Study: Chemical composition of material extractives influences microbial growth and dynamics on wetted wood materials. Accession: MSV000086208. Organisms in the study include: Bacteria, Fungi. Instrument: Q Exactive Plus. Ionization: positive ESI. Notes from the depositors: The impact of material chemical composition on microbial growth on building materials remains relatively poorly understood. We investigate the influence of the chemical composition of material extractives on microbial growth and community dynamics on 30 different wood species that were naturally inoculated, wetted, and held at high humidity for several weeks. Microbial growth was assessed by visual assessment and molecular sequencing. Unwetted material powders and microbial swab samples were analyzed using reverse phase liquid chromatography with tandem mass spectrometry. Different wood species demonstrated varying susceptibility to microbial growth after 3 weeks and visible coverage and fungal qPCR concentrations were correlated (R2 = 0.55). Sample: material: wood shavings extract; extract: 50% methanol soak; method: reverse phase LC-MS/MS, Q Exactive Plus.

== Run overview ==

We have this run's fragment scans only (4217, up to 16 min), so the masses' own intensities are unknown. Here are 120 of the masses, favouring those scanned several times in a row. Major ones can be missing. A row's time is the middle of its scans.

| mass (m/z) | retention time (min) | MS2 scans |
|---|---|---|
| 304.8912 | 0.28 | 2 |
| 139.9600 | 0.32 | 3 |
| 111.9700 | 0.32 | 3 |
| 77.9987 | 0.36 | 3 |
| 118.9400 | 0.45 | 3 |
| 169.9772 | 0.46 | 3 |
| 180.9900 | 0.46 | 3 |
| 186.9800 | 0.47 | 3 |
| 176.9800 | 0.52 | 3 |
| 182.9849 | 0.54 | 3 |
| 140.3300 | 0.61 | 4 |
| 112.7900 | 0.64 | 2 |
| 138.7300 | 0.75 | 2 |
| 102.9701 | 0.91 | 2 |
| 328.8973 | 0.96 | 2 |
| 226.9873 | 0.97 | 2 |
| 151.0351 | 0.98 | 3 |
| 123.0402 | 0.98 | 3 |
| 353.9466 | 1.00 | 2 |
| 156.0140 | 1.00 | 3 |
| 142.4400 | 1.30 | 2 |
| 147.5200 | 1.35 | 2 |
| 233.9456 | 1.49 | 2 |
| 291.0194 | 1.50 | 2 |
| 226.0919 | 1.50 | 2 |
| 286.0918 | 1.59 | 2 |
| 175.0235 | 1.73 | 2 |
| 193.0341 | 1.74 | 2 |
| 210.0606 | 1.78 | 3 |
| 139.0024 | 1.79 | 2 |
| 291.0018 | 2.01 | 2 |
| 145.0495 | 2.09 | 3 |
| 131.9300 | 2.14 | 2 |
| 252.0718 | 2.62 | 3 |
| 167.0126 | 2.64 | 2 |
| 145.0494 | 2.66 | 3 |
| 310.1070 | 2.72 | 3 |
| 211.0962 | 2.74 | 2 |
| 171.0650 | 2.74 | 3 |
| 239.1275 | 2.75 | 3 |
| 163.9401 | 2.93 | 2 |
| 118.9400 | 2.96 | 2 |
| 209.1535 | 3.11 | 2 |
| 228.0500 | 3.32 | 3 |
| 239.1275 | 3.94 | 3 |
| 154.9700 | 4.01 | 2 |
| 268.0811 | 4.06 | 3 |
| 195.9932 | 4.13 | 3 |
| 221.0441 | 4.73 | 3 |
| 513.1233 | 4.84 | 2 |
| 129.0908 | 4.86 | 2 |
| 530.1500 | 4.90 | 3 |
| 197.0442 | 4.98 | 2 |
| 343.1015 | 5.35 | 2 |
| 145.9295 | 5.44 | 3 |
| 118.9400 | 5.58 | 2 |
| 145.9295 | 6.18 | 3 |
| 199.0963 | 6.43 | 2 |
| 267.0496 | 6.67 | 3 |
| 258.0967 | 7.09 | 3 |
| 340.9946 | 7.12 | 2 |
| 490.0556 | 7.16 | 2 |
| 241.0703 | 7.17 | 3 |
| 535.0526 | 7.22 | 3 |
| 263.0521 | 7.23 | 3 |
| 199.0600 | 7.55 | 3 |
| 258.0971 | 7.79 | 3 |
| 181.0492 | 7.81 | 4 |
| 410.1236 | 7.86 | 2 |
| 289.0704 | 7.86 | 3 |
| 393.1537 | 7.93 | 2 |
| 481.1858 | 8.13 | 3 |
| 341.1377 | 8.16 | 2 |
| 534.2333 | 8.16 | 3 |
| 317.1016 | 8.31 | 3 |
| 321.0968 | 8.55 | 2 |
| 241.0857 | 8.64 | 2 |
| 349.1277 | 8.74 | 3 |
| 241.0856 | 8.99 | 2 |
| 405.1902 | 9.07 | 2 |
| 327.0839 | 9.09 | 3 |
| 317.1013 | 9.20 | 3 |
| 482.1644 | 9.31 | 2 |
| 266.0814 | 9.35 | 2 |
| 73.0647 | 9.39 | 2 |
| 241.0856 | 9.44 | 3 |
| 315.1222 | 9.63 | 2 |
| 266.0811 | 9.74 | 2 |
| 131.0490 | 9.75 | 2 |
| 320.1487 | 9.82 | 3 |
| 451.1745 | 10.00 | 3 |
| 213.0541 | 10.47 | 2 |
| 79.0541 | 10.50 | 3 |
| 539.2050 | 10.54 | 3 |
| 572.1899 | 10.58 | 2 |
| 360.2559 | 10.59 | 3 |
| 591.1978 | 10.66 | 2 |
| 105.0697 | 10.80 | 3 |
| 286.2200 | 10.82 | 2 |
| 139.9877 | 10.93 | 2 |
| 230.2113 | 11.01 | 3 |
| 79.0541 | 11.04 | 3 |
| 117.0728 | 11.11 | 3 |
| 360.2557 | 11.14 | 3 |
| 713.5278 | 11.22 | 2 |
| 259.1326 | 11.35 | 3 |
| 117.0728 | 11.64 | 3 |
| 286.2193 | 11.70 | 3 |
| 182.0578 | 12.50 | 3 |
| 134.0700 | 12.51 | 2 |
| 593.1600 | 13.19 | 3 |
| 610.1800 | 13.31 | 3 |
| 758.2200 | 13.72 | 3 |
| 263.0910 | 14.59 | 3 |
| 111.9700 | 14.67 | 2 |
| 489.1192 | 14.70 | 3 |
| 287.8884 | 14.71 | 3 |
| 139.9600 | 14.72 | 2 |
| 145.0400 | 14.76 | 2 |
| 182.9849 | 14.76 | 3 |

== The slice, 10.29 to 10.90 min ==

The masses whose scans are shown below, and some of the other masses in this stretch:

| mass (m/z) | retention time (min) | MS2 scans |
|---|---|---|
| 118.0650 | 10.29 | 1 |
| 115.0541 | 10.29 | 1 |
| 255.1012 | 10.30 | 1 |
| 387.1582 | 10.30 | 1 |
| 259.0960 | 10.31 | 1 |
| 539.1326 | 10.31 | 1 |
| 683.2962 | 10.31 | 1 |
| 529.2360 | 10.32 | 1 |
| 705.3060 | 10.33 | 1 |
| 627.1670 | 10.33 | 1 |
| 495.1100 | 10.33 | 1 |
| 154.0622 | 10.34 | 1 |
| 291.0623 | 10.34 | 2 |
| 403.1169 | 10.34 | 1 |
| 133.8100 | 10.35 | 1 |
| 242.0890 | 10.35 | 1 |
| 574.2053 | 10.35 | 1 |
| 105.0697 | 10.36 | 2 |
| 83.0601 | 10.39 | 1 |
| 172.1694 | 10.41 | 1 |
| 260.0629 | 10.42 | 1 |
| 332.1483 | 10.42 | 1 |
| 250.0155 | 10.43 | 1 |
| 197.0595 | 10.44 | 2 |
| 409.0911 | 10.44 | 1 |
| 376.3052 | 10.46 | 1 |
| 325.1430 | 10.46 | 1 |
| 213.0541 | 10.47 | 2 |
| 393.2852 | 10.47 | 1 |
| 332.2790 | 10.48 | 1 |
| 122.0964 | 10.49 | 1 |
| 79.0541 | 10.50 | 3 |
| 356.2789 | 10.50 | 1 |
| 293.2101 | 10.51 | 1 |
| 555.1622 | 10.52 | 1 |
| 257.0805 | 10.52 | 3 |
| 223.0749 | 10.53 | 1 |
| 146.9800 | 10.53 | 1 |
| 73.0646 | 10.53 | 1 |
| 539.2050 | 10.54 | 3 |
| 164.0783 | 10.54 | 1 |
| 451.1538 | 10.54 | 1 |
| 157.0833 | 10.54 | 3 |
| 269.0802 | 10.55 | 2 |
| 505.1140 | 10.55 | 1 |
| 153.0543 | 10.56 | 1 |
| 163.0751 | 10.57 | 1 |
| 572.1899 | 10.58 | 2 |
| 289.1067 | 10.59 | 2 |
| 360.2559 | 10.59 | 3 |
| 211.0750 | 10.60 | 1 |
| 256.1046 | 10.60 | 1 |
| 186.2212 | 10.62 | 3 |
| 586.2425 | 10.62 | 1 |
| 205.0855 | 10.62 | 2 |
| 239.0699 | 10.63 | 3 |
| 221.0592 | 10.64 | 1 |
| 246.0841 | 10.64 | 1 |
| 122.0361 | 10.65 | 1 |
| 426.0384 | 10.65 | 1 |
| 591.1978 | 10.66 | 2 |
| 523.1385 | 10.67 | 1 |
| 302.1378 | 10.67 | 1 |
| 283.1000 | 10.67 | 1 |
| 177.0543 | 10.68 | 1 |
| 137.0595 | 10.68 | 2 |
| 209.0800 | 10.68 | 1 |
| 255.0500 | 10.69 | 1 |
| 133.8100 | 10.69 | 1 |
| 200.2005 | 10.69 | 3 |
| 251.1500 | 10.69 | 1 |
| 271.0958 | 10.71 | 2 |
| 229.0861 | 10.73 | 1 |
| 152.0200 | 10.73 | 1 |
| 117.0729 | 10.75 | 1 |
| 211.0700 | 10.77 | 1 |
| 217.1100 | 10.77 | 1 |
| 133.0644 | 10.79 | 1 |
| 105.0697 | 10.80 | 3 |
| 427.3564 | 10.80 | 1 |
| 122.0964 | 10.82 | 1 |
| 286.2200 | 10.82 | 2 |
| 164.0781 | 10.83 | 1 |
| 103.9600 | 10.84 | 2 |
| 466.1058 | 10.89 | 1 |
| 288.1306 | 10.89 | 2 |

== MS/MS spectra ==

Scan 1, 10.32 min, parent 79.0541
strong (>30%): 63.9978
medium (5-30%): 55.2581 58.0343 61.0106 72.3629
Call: Ion formula C6H7+; adduct and structure open. May be an in-source fragment.

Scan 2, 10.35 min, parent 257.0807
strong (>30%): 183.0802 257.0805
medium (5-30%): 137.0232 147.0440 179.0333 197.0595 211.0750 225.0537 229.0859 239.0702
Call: Ion C15H13O4+, likely [M+H]+ of C15H12O4; structure open.
Annotated peaks:
- 137.0232 C7H5O3+
- 147.0440 C9H7O2+
- 179.0333 C9H7O4+
- 183.0802 C13H11O+
- 197.0595 C13H9O2+
- 211.0750 C14H11O2+
- 225.0537 C14H9O3+
- 229.0859 C14H13O3+
- 239.0702 C15H11O3+
- 257.0805 C15H13O4+ precursor

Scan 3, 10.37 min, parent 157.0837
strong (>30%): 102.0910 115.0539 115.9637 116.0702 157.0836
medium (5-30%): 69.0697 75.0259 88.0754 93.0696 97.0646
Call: Best ion formula, uncertain: C6H14NaO3+. Some main peaks are unassigned, so the spectrum may be mixed.

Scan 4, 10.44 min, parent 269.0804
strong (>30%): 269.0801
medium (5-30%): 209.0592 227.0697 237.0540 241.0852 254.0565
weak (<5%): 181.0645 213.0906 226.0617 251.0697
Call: Ion formula C16H13O4+; adduct and structure open.
Annotated peaks:
- 181.0645 C13H9O+
- 209.0592 C14H9O2+
- 213.0906 C14H13O2+
- 227.0697 C14H11O3+
- 237.0540 C15H9O3+
- 241.0852 C15H13O3+
- 251.0697 C16H11O3+
- 269.0801 C16H13O4+ precursor

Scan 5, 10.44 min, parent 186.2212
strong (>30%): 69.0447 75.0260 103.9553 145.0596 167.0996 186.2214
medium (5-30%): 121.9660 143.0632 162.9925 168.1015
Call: Best ion formula, uncertain: C12H28N+. A better scan would help confirm this. Some main peaks are unassigned, so the spectrum may be mixed.

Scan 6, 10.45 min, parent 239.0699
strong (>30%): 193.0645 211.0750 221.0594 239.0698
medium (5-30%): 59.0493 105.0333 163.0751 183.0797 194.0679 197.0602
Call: Ion formula C15H11O3+; adduct and structure open.
Ranked candidates for C15H10O3 [M+H]+:
- 1-Hydroxy-2-methylanthraquinone, Cc1ccc2c(c1O)C(=O)c1ccccc1C2=O: 4%
- Pachybasin, Cc1cc(O)c2c(c1)C(=O)c1ccccc1C2=O: 3%
- O=C1C2=C(C(=O)c3ccccc31)C1CC=CC1O2: 3%
- not listed: 90%
Annotated peaks:
- 105.0333 C7H5O+
- 183.0797 C13H11O+
- 193.0645 C14H9O+
- 197.0602 C13H9O2+
- 211.0750 C14H11O2+
- 221.0594 C15H9O2+
- 239.0698 C15H11O3+ precursor

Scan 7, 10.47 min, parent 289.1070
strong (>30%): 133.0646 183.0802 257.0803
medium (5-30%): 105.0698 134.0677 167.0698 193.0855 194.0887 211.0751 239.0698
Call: Best ion formula, uncertain: C16H17O5+. A better scan would help confirm this.
Annotated peaks:
- 105.0698 C8H9+
- 133.0646 C9H9O+
- 167.0698 C9H11O3+
- 183.0802 C13H11O+
- 193.0855 C11H13O3+
- 211.0751 C14H11O2+
- 239.0698 C15H11O3+
- 257.0803 C15H13O4+

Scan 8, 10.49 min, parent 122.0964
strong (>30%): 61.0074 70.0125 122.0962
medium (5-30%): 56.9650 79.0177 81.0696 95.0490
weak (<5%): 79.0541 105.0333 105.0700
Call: Ion formula C8H12N+; adduct and structure open. Another ion of the same compound would help confirm this.

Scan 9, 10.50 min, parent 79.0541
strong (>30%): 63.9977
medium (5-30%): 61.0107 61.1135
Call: Best ion formula, uncertain: C6H7+. May be an in-source fragment.

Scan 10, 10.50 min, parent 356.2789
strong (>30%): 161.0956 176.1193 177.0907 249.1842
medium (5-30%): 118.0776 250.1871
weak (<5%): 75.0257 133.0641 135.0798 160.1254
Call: Tentatively 1,4-bis(2-tert-butylperoxypropan-2-yl)benzene, CC(C)(C)OOC(C)(C)c1ccc(C(C)(C)OOC(C)(C)C)cc1 (C20H34O4, [M+NH4]+).
Ranked candidates for C20H34O4 [M+NH4]+:
- 1,4-bis(2-tert-butylperoxypropan-2-yl)benzene, CC(C)(C)OOC(C)(C)c1ccc(C(C)(C)OOC(C)(C)C)cc1: 57%
- not listed: 43%
Annotated peaks:
- 133.0641 C9H9O+
- 135.0798 C9H11O+
- 161.0956 C11H13O+
- 177.0907 C11H13O2+

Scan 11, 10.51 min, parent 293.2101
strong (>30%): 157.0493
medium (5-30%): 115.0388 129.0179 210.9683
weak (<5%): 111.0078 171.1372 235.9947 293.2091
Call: Best ion formula, uncertain: C18H29O3+. A better scan would help confirm this. Some main peaks are unassigned, so the spectrum may be mixed.

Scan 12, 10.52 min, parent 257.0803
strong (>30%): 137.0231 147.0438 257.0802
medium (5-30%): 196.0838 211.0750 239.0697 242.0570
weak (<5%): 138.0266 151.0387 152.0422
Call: Likely isoliquiritigenin, O=C(C=Cc1ccc(O)cc1)c1ccc(O)cc1O or a close isomer (C15H12O4, [M+H]+).
Ranked candidates for C15H12O4 [M+H]+:
- isoliquiritigenin, O=C(C=Cc1ccc(O)cc1)c1ccc(O)cc1O: 42%
- Liquiritigenin, O=C1CC(c2ccc(O)cc2)Oc2cc(O)ccc21: 12%
- not listed: 46%
Annotated peaks:
- 137.0231 C7H5O3+
- 147.0438 C9H7O2+
- 151.0387 C8H7O3+
- 211.0750 C14H11O2+
- 239.0697 C15H11O3+
- 257.0802 C15H13O4+ precursor

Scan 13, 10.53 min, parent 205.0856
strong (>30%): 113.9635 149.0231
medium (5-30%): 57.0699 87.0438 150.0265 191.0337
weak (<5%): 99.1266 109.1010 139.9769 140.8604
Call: [M+H-H2O]+ of C12H14O4, probably Monobutyl phthalate, CCCCOC(=O)c1ccccc1C(=O)O.
Ranked candidates for C12H14O4 [M+H-H2O]+:
- Monobutyl phthalate, CCCCOC(=O)c1ccccc1C(=O)O: 72%
- not listed: 28%
Annotated peaks:
- 57.0699 C4H9+ (piece *CCCC)
- 87.0438 C4H7O2+
- 149.0231 C8H5O3+ (piece *C(=O)c1ccccc1C(=O)O)

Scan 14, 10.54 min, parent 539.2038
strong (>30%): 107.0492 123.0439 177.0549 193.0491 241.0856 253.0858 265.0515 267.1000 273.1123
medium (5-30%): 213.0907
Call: Ion C33H31O7+, likely [M+H]+ of C33H30O7; structure open.
Annotated peaks:
- 107.0492 C7H7O+
- 123.0439 C7H7O2+
- 177.0549 C10H9O3+
- 193.0491 C10H9O4+
- 213.0907 C14H13O2+
- 241.0856 C15H13O3+
- 253.0858 C16H13O3+
- 265.0515 C16H9O4+
- 267.1000 C17H15O3+
- 273.1123 C16H17O4+

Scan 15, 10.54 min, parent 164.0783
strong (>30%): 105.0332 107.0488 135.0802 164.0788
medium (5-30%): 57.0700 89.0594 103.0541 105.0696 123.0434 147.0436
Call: Best ion formula, uncertain: C10H11O2+. What was isolated is the M+1 isotope of that ion.

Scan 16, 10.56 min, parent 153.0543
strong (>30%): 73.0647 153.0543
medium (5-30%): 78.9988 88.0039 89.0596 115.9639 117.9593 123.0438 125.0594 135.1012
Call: Ion C8H9O3+, likely [M+H]+ of C8H8O3; structure open.

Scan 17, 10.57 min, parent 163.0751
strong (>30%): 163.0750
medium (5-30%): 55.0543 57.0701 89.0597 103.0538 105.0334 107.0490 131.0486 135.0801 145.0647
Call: Ion formula C10H11O2+; adduct and structure open.
Ranked candidates for C10H10O2 [M+H]+:
- 2-methoxycinnamaldehyde, COc1ccccc1C=CC=O: 13%
- not listed: 87%
Annotated peaks:
- 55.0543 C4H7+
- 103.0538 C8H7+
- 105.0334 C7H5O+
- 107.0490 C7H7O+
- 131.0486 C9H7O+
- 135.0801 C9H11O+
- 145.0647 C10H9O+
- 163.0750 C10H11O2+ precursor

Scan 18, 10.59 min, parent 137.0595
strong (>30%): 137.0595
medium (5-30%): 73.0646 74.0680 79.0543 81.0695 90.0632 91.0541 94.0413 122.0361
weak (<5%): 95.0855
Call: Ion formula C8H9O2+; adduct and structure open.
Annotated peaks:
- 79.0543 C6H7+
- 81.0695 C6H9+
- 91.0541 C7H7+
- 137.0595 C8H9O2+ precursor

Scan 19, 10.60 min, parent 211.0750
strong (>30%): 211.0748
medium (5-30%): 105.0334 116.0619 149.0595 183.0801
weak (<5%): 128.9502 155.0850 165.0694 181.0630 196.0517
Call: Best ion formula, uncertain: C14H11O2+.
Annotated peaks:
- 105.0334 C7H5O+
- 155.0850 C12H11+
- 165.0694 C13H9+
- 181.0630 C13H9O+
- 183.0801 C13H11O+
- 211.0748 C14H11O2+ precursor

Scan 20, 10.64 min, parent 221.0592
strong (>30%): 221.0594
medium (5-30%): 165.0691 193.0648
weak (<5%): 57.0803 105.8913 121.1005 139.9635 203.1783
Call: Best ion formula, uncertain: C15H9O2+. Another ion of the same compound would help confirm this.
Annotated peaks:
- 165.0691 C13H9+
- 193.0648 C14H9O+
- 221.0594 C15H9O2+ precursor

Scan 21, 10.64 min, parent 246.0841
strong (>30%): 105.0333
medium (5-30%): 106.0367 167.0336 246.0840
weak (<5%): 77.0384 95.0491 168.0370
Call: Best ion formula, uncertain: C14H13O4+. What was isolated is the M+1 isotope of that ion.

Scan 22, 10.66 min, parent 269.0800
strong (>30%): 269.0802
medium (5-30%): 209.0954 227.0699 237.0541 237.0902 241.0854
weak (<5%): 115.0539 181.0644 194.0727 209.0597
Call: Ion formula C16H13O4+; adduct and structure open.
Annotated peaks:
- 115.0539 C9H7+
- 181.0644 C13H9O+
- 209.0597 C14H9O2+
- 227.0699 C14H11O3+
- 237.0541 C15H9O3+
- 241.0854 C15H13O3+
- 269.0802 C16H13O4+ precursor

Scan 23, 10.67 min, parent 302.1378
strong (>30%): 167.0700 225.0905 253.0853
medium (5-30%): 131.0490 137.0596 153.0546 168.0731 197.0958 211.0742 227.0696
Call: Best ion formula, uncertain: C17H20NO4+.
Annotated peaks:
- 131.0490 C9H7O+
- 137.0596 C8H9O2+
- 153.0546 C8H9O3+
- 167.0700 C9H11O3+
- 197.0958 C14H13O+
- 211.0742 C14H11O2+
- 225.0905 C15H13O2+
- 227.0696 C14H11O3+
- 253.0853 C16H13O3+

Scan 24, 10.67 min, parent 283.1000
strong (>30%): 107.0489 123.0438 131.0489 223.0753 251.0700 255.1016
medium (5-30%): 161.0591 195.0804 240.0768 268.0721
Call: Best ion formula, uncertain: C17H15O4+. A better scan would help confirm this.
Ranked candidates for C17H14O4 [M+H]+:
- Castillene E, O=C(c1ccc2occc2c1O)C(O)Cc1ccccc1: 17%
- not listed: 83%
Annotated peaks:
- 107.0489 C7H7O+
- 123.0438 C7H7O2+
- 131.0489 C9H7O+
- 161.0591 C10H9O2+
- 195.0804 C14H11O+
- 223.0753 C15H11O2+
- 251.0700 C16H11O3+
- 255.1016 C16H15O3+

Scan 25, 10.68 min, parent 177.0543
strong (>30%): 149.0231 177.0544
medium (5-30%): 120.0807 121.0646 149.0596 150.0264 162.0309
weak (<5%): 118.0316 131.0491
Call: Best ion formula, uncertain: C10H9O3+. May be an in-source fragment.
Annotated peaks:
- 121.0646 C8H9O+
- 149.0231 C8H5O3+
- 149.0596 C9H9O2+
- 177.0544 C10H9O3+ precursor

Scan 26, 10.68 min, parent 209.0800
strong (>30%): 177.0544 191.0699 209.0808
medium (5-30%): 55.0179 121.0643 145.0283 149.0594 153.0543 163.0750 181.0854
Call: Tentatively Sinapaldehyde, COc1cc(C=CC=O)cc(OC)c1O (C11H12O4, [M+H]+).
Ranked candidates for C11H12O4 [M+H]+:
- Sinapaldehyde, COc1cc(C=CC=O)cc(OC)c1O: 59%
- not listed: 41%
Annotated peaks:
- 55.0179 C3H3O+
- 121.0643 C8H9O+
- 145.0283 C9H5O2+
- 149.0594 C9H9O2+
- 153.0543 C8H9O3+
- 163.0750 C10H11O2+
- 177.0544 C10H9O3+
- 181.0854 C10H13O3+
- 191.0699 C11H11O3+
- 209.0808 C11H13O4+ precursor

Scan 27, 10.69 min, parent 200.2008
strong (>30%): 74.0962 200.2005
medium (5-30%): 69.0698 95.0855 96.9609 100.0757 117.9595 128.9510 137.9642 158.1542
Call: Ion C12H26NO+, likely [M+H]+ of C12H25NO; structure open.
Ranked candidates for C12H25NO [M+H]+:
- N,N-diethyloctanamide, CCCCCCCC(=O)N(CC)CC: 10%
- Dodecanamide, CCCCCCCCCCCC(N)=O: 5%
- not listed: 85%
Annotated peaks:
- 69.0698 C5H9+
- 74.0962 C4H12N+
- 95.0855 C7H11+
- 100.0757 C5H10NO+
- 158.1542 C9H20NO+
- 200.2005 C12H26NO+ precursor

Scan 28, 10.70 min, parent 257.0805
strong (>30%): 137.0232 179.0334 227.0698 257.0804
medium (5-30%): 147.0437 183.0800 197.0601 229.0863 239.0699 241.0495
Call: Ion C15H13O4+, likely [M+H]+ of C15H12O4; structure open.
Annotated peaks:
- 137.0232 C7H5O3+
- 147.0437 C9H7O2+
- 179.0334 C9H7O4+
- 183.0800 C13H11O+
- 197.0601 C13H9O2+
- 227.0698 C14H11O3+
- 229.0863 C14H13O3+
- 239.0699 C15H11O3+
- 241.0495 C14H9O4+
- 257.0804 C15H13O4+ precursor

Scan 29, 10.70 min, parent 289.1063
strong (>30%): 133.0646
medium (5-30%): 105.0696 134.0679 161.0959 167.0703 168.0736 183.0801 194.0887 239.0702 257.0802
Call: Ion C16H17O5+, likely [M+H]+ of C16H16O5; structure open. A better scan would help confirm this.
Annotated peaks:
- 105.0696 C8H9+
- 133.0646 C9H9O+
- 161.0959 C11H13O+
- 167.0703 C9H11O3+
- 183.0801 C13H11O+
- 239.0702 C15H11O3+
- 257.0802 C15H13O4+

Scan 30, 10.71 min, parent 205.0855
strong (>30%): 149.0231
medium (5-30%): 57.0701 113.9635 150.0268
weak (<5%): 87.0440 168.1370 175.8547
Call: [M+H-H2O]+ of C12H14O4, probably Monobutyl phthalate, CCCCOC(=O)c1ccccc1C(=O)O.
Ranked candidates for C12H14O4 [M+H-H2O]+:
- Monobutyl phthalate, CCCCOC(=O)c1ccccc1C(=O)O: 73%
- not listed: 27%
Annotated peaks:
- 57.0701 C4H9+ (piece *CCCC)
- 149.0231 C8H5O3+ (piece *C(=O)c1ccccc1C(=O)O)

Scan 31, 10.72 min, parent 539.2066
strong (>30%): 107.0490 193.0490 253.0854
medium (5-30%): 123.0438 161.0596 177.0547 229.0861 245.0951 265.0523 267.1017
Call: Ion C33H31O7+, likely [M+H]+ of C33H30O7; structure open. A better scan would help confirm this.
Annotated peaks:
- 107.0490 C7H7O+
- 123.0438 C7H7O2+
- 161.0596 C10H9O2+
- 177.0547 C10H9O3+
- 193.0490 C10H9O4+
- 229.0861 C14H13O3+
- 245.0951 C18H13O+
- 253.0854 C16H13O3+
- 265.0523 C16H9O4+
- 267.1017 C17H15O3+

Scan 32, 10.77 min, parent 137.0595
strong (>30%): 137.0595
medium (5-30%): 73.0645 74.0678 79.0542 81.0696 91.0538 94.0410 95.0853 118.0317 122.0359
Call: Ion formula C8H9O2+; adduct and structure open.

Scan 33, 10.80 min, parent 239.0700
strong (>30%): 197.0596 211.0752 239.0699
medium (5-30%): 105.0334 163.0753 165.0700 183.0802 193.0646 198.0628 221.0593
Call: Ion formula C15H11O3+; adduct and structure open.
Ranked candidates for C15H10O3 [M+H]+:
- 1-Hydroxy-2-methylanthraquinone, Cc1ccc2c(c1O)C(=O)c1ccccc1C2=O: 4%
- Pachybasin, Cc1cc(O)c2c(c1)C(=O)c1ccccc1C2=O: 3%
- O=C1C2=C(C(=O)c3ccccc31)C1CC=CC1O2: 3%
- not listed: 90%
Annotated peaks:
- 105.0334 C7H5O+
- 165.0700 C13H9+
- 183.0802 C13H11O+
- 193.0646 C14H9O+
- 197.0596 C13H9O2+
- 211.0752 C14H11O2+
- 221.0593 C15H9O2+
- 239.0699 C15H11O3+ precursor

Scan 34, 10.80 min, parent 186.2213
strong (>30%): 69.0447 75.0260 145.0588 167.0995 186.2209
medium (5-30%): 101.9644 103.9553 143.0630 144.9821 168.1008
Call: Best ion formula, uncertain: C12H28N+. A better scan would help confirm this. Some main peaks are unassigned, so the spectrum may be mixed.

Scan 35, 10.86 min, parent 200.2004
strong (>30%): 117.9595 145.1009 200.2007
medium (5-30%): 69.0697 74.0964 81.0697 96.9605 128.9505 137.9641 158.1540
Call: Ion C12H26NO+, likely [M+H]+ of C12H25NO; structure open.

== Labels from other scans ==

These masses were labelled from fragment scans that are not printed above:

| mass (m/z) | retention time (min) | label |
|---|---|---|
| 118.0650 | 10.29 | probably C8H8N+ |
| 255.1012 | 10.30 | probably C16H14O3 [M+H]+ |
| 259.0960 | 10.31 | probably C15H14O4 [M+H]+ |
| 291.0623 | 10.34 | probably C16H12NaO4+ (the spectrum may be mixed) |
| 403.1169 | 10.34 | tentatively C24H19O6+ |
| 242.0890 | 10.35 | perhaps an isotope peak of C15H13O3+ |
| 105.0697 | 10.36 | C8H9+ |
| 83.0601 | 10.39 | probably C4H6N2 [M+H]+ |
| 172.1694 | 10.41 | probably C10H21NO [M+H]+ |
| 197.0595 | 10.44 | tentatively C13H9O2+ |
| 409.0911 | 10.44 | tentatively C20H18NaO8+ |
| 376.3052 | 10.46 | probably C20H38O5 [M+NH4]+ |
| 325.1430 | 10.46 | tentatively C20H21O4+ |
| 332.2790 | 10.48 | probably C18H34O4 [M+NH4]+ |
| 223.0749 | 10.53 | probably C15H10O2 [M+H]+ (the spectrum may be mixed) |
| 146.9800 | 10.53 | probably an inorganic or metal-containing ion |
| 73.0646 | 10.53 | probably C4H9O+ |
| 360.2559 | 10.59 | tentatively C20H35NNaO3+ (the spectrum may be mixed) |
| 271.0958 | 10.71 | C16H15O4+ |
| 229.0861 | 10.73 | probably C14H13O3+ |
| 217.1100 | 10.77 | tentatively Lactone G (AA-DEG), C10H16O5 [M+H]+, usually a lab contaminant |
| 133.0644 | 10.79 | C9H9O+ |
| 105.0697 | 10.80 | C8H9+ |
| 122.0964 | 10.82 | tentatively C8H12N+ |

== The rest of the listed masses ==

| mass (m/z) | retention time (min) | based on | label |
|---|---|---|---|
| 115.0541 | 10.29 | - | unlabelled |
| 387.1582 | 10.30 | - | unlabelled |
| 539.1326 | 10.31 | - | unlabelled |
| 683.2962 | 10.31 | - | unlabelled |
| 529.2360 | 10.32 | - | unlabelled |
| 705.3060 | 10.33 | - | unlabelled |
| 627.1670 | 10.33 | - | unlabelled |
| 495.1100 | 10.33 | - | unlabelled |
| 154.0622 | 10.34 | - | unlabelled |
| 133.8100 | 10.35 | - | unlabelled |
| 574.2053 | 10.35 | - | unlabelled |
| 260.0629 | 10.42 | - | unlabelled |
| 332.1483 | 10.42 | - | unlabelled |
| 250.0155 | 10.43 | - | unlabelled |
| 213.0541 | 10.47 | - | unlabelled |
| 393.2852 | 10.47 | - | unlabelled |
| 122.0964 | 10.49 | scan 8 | probably C8H12N+ |
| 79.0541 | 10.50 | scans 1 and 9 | probably C6H7+ |
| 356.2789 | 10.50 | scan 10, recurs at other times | tentatively 1,4-bis(2-tert-butylperoxypropan-2-yl)benzene, C20H34O4 [M+NH4]+, usually a lab contaminant (perhaps background, or a peak's tail) |
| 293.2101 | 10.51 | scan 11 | tentatively C18H29O3+ (the spectrum may be mixed) |
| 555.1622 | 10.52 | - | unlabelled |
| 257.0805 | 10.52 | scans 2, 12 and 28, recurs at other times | likely isoliquiritigenin or an isomer, C15H12O4 [M+H]+ (perhaps background, or a peak's tail) |
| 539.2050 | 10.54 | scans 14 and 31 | probably C33H30O7 [M+H]+ |
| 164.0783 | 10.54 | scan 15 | perhaps an isotope peak of C10H11O2+ |
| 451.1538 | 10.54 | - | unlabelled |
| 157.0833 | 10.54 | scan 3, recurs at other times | tentatively C6H14NaO3+ (the spectrum may be mixed) (perhaps background, or a peak's tail) |
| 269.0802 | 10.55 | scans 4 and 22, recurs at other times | C16H13O4+ (perhaps background, or a peak's tail) |
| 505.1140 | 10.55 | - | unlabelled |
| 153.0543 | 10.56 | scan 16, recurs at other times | probably C8H8O3 [M+H]+ (perhaps background, or a peak's tail) |
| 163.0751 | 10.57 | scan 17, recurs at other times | C10H11O2+ (perhaps background, or a peak's tail) |
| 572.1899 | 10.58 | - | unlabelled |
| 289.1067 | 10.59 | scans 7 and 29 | probably C16H16O5 [M+H]+ |
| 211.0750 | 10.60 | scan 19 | tentatively C14H11O2+ |
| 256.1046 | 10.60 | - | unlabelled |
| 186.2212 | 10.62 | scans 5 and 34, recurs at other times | tentatively C12H28N+ (the spectrum may be mixed) (perhaps background, or a peak's tail) |
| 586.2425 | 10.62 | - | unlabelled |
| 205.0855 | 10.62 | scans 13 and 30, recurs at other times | likely Monobutyl phthalate, C12H14O4 [M+H-H2O]+, usually a lab contaminant (perhaps background, or a peak's tail) |
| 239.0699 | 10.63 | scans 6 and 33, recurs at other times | C15H11O3+ (perhaps background, or a peak's tail) |
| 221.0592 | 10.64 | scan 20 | tentatively C15H9O2+ |
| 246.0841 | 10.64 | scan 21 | perhaps an isotope peak of C14H13O4+ |
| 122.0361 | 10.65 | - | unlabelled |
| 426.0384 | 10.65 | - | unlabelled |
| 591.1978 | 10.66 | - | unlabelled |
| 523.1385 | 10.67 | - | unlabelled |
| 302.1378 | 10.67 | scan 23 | tentatively C17H20NO4+ |
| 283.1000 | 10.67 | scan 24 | tentatively C17H15O4+ |
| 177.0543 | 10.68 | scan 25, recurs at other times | tentatively C10H9O3+ (perhaps background, or a peak's tail) |
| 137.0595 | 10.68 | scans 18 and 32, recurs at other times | C8H9O2+ (perhaps background, or a peak's tail) |
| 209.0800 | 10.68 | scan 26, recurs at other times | tentatively Sinapaldehyde, C11H12O4 [M+H]+ (perhaps background, or a peak's tail) |
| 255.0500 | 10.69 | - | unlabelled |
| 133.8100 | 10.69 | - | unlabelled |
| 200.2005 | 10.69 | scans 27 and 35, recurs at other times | probably C12H25NO [M+H]+ (perhaps background, or a peak's tail) |
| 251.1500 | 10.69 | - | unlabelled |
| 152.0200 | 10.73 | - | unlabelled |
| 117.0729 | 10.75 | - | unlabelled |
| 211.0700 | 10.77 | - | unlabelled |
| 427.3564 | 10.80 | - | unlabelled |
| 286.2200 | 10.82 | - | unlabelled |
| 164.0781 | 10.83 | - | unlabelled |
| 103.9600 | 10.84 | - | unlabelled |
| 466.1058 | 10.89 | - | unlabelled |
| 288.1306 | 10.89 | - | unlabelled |